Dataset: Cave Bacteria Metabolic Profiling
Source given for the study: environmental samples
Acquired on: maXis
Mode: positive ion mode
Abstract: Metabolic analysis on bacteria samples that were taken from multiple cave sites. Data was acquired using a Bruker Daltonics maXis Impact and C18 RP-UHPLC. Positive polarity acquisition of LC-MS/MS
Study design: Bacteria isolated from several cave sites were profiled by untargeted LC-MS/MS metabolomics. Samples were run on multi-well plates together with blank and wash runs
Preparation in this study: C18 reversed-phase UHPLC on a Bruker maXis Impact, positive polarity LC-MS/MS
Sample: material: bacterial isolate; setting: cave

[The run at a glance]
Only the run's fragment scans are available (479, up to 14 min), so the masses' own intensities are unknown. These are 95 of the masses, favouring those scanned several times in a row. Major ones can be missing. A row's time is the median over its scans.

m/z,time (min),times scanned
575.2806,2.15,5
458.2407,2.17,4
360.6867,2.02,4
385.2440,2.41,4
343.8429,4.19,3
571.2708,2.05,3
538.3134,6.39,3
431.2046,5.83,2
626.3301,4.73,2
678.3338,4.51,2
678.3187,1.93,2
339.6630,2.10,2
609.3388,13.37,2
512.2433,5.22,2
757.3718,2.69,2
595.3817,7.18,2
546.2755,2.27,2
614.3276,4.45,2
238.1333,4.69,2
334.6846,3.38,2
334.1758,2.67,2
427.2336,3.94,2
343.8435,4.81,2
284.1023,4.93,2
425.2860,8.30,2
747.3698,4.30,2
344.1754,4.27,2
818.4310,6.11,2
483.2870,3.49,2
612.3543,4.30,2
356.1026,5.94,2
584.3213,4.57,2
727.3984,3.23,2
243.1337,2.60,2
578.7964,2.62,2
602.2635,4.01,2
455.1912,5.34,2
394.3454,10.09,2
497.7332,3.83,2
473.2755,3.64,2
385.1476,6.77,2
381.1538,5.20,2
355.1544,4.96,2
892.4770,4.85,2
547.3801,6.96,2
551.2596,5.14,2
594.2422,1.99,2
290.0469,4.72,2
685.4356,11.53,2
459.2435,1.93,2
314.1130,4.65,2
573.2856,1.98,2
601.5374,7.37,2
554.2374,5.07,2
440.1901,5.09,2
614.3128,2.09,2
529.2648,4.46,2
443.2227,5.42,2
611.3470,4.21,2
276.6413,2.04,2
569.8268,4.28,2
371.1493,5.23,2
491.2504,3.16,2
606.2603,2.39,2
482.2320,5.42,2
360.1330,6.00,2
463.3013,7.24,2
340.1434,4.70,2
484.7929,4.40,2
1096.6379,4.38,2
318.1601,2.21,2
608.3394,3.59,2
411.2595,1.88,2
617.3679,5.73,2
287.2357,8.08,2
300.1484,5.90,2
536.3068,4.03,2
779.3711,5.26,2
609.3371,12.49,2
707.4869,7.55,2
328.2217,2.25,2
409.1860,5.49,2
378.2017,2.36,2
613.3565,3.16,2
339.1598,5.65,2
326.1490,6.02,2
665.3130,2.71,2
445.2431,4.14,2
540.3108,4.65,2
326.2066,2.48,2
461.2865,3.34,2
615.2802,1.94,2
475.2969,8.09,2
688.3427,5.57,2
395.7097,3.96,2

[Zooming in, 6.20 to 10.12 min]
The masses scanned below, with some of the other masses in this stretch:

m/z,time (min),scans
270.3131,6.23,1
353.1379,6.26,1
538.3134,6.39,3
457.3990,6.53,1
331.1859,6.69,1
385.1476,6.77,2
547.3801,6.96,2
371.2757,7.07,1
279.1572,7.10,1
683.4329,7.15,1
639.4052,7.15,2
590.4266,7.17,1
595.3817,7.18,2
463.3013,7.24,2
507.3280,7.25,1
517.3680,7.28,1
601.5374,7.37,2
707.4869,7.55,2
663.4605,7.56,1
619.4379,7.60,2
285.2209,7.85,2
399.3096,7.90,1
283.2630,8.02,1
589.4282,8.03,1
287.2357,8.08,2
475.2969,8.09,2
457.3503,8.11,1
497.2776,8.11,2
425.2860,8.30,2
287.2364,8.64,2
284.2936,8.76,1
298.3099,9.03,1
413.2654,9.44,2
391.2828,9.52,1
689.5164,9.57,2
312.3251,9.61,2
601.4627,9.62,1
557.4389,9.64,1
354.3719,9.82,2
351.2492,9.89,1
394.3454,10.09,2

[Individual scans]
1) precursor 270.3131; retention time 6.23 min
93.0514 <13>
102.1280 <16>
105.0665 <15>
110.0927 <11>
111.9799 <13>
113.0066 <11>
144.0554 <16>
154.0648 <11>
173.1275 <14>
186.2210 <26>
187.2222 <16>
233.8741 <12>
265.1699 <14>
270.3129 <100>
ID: Ion formula probably C18H40N+. This scan alone may not settle the call. Much of the strong signal is not assigned to this ion.

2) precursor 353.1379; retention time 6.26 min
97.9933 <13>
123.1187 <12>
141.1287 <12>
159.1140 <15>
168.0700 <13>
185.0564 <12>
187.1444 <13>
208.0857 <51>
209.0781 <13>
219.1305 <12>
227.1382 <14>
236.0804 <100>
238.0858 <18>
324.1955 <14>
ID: Fragments with one fitting formula: 123.1187 C9H15+.

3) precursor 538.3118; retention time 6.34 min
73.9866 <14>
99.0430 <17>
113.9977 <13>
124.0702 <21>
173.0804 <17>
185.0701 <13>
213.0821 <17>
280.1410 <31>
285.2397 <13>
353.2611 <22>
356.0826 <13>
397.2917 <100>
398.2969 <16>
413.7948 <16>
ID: Probably PE 20:1;O, C25H48NO9P, as [M+H]+. This scan alone may not settle the call.
Peaks:
- 73.9866 CNO3+
- 99.0430 C5H7O2+
- 173.0804 C8H13O4+
- 285.2397 C17H33O3+
- 397.2917 C23H41O5+

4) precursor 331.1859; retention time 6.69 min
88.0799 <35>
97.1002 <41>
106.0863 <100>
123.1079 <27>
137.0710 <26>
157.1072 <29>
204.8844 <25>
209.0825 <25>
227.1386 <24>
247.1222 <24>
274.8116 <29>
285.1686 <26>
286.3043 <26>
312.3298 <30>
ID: Fragments with one fitting formula: 106.0863 C4H12NO2+, 97.1002 C7H13+.

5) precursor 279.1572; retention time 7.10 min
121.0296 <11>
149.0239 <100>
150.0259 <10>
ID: Unassigned.

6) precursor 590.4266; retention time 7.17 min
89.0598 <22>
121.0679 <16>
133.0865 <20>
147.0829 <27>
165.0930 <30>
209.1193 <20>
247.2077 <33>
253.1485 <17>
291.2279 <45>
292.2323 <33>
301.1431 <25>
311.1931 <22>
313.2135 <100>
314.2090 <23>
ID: Ion formula probably C31H60NO9+.
Peaks:
- 165.0930 C10H13O2+
- 209.1193 C12H17O3+
- 247.2077 C17H27O+
- 301.1431 C18H21O4+
- 313.2135 C21H29O2+

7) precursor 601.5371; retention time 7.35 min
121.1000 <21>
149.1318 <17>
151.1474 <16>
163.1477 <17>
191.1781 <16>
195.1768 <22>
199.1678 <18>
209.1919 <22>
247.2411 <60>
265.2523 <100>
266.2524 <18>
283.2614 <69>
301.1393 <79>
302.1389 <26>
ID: No confident match or formula.

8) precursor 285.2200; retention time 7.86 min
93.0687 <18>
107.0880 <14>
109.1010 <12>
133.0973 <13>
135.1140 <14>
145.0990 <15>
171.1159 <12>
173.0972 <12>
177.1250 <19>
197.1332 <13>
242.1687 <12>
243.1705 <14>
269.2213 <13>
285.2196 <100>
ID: Ion formula probably C20H29O+. This scan alone may not settle the call.

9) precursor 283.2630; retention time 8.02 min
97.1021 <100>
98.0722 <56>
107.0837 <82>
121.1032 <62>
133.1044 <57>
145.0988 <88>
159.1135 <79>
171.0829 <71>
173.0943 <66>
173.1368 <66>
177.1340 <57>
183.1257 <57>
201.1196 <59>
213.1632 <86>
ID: Ion formula probably C18H35O2+. Much of the strong signal is not assigned to this ion.

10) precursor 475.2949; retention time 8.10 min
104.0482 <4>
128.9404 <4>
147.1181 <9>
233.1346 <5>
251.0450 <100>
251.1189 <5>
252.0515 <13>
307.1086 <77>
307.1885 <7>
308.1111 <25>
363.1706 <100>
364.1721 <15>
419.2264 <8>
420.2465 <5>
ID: Likely formula C28H43O4P ([M+H]+, ion C28H44O4P+). Class: Organic phosphoric acids and derivatives.
Peaks:
- 147.1181 C11H15+
- 233.1346 C18H17+
- 251.0450 C12H12O4P+
- 307.1086 C16H20O4P+
- 363.1706 C20H28O4P+

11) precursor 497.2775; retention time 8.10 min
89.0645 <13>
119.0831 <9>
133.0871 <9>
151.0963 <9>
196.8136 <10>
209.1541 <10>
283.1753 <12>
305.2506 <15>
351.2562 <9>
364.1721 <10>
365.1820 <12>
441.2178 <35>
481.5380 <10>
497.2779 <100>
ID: Elutes with scan 10, and together they fit one molecule, C28H43O4P, as [M+H]+ there and [M+Na]+ here. The ion is then C28H43NaO4P+.

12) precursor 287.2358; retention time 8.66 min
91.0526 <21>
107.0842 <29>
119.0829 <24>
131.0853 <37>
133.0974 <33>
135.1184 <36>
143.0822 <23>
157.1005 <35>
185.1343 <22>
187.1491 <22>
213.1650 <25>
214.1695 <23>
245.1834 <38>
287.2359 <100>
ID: Composition C20H31O+; not identified further.
Peaks:
- 91.0526 C7H7+
- 107.0842 C8H11+
- 131.0853 C10H11+
- 135.1184 C10H15+
- 157.1005 C12H13+
- 185.1343 C14H17+
- 187.1491 C14H19+
- 213.1650 C16H21+
- 287.2359 C20H31O+ (precursor)

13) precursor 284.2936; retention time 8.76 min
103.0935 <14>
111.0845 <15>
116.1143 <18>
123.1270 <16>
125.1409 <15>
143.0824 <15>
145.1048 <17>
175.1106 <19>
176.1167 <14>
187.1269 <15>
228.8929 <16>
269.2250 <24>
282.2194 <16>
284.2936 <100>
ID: Ion formula probably C18H38NO+. This scan alone may not settle the call. Much of the strong signal is not assigned to this ion.

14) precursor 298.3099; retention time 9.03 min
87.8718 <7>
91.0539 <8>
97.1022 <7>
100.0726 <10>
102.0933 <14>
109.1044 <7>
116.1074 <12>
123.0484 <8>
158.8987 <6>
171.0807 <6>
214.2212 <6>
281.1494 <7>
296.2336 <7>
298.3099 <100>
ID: Ion formula probably C19H40NO+.

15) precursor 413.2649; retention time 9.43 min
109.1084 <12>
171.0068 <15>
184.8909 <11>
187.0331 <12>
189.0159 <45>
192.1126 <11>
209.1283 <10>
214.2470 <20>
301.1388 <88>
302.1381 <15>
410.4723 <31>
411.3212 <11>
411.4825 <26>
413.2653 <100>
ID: Tentatively Dioctyl Phthalate, CCCCCCCCOC(=O)c1ccccc1C(=O)OCCCCCCCC or a related isomer (C24H38O4, [M+Na]+).

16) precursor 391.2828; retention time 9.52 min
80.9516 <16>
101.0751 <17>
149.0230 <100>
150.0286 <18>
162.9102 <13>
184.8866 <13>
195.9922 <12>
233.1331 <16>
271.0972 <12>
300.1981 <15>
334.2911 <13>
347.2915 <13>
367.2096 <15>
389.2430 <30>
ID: Elutes with scan 15, and together they fit one molecule, C24H38O4, as [M+Na]+ there and [M+H]+ here. That would make the ion C24H39O4+.

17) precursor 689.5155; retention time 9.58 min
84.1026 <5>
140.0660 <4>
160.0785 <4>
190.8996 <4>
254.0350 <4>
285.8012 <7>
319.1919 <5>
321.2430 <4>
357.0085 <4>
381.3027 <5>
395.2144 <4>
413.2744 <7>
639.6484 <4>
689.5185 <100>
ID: Ion formula probably C38H74O8P+. This scan alone may not settle the call.

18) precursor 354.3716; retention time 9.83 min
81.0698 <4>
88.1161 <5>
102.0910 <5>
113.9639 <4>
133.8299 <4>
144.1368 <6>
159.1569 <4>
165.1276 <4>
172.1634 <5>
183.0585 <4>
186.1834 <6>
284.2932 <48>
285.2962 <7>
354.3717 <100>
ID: Likely formula C23H47NO ([M+H]+, ion C23H48NO+). Class: Fatty Acyls.
Chance of each structure for C23H47NO [M+H]+:
- amylamine-C18:0, CCCCCCCCCCCCCCCCCC(=O)NCCCCC 0.06
- N-(3-methylbutyl)octadecanamide, CCCCCCCCCCCCCCCCCC(=O)NCCC(C)C 0.06
- something else 0.88
Peaks:
- 81.0698 C6H9+
- 102.0910 C5H12NO+
- 144.1368 C8H18NO+
- 186.1834 C11H24NO+
- 284.2932 C18H38NO+
- 354.3717 C23H48NO+ (precursor)

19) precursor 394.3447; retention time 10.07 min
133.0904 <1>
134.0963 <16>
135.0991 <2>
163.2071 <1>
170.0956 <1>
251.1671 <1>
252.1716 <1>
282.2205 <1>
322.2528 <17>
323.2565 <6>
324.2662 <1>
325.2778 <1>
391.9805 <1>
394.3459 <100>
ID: [M+H]+ of C28H43N; best candidate, uncertain: DODPA, CC(C)(C)CC(C)(C)c1ccc(Nc2ccc(C(C)(C)CC(C)(C)C)cc2)cc1. Class: Benzene and substituted derivatives.
Chance of each structure for C28H43N [M+H]+:
- DODPA, CC(C)(C)CC(C)(C)c1ccc(Nc2ccc(C(C)(C)CC(C)(C)C)cc2)cc1 0.66
- CCCCCC(C)(C)c1ccc(Nc2ccc(C(C)(C)CCCCC)cc2)cc1 0.12
- CCC(C)(C)C(C)(C)c1ccc(Nc2ccc(C(C)(C)C(C)(C)CC)cc2)cc1 0.04
- something else 0.18
Peaks:
- 134.0963 C9H12N+
- 170.0956 C12H12N+
- 282.2205 C20H28N+
- 322.2528 C23H32N+
- 324.2662 C23H34N+
- 394.3459 C28H44N+ (precursor)

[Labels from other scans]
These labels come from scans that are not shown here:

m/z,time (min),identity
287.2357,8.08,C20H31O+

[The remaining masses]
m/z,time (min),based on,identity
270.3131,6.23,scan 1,tentatively C18H40N+ (the spectrum may be mixed)
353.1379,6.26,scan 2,unlabelled
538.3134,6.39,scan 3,"likely PE 20:1;O, C25H48NO9P [M+H]+"
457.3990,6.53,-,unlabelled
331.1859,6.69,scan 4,unlabelled
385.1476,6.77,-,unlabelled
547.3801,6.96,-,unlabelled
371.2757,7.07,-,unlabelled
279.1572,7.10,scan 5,unlabelled
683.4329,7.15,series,"likely an ethoxylated polymer, in a series 44.026 Da apart in neutral mass"
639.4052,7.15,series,"likely an ethoxylated polymer, in a series 44.026 Da apart in neutral mass"
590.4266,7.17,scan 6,tentatively C31H60NO9+
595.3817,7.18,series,"likely an ethoxylated polymer, in a series 44.026 Da apart in neutral mass"
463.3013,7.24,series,"likely an ethoxylated polymer, in a series 44.026 Da apart in neutral mass"
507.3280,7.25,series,"likely an ethoxylated polymer, in a series 44.026 Da apart in neutral mass"
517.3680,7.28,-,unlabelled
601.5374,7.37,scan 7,unlabelled
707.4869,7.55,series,"likely an ethoxylated polymer, in a series 44.026 Da apart in neutral mass"
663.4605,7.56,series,"likely an ethoxylated polymer, in a series 44.026 Da apart in neutral mass"
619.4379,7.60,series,"likely an ethoxylated polymer, in a series 44.026 Da apart in neutral mass"
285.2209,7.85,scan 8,tentatively C20H29O+
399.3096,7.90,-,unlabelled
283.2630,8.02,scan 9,tentatively C18H35O2+ (the spectrum may be mixed)
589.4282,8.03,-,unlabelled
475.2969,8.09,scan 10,probably C28H43O4P [M+H]+
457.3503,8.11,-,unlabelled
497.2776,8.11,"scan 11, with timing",probably [M+Na]+ of the molecule that gives 475.2969 (C28H43O4P)
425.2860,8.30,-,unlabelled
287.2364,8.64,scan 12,C20H31O+
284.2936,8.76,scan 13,tentatively C18H38NO+ (the spectrum may be mixed)
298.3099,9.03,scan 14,tentatively C19H40NO+
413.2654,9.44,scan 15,"tentatively Dioctyl Phthalate or an isomer, C24H38O4 [M+Na]+, usually a lab contaminant"
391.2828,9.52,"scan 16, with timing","probably [M+H]+ of the molecule that gives 413.2654 (tentatively Dioctyl Phthalate or an isomer), usually a lab contaminant"
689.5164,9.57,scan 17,tentatively C38H74O8P+
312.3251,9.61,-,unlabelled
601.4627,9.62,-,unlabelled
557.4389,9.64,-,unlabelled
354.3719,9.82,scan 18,probably C23H47NO [M+H]+
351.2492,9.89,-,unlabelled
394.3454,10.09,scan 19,"tentatively DODPA, C28H43N [M+H]+, usually a lab contaminant"

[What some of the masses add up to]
- At 8.09 min, 2 masses probably come from one molecule, C28H43O4P: 475.2969 [M+H]+ and 497.2776 [M+Na]+.
- At 9.44 min, 2 masses probably come from one molecule, tentatively Dioctyl Phthalate or an isomer (C24H38O4), usually a lab contaminant: 413.2654 [M+Na]+ and 391.2828 [M+H]+.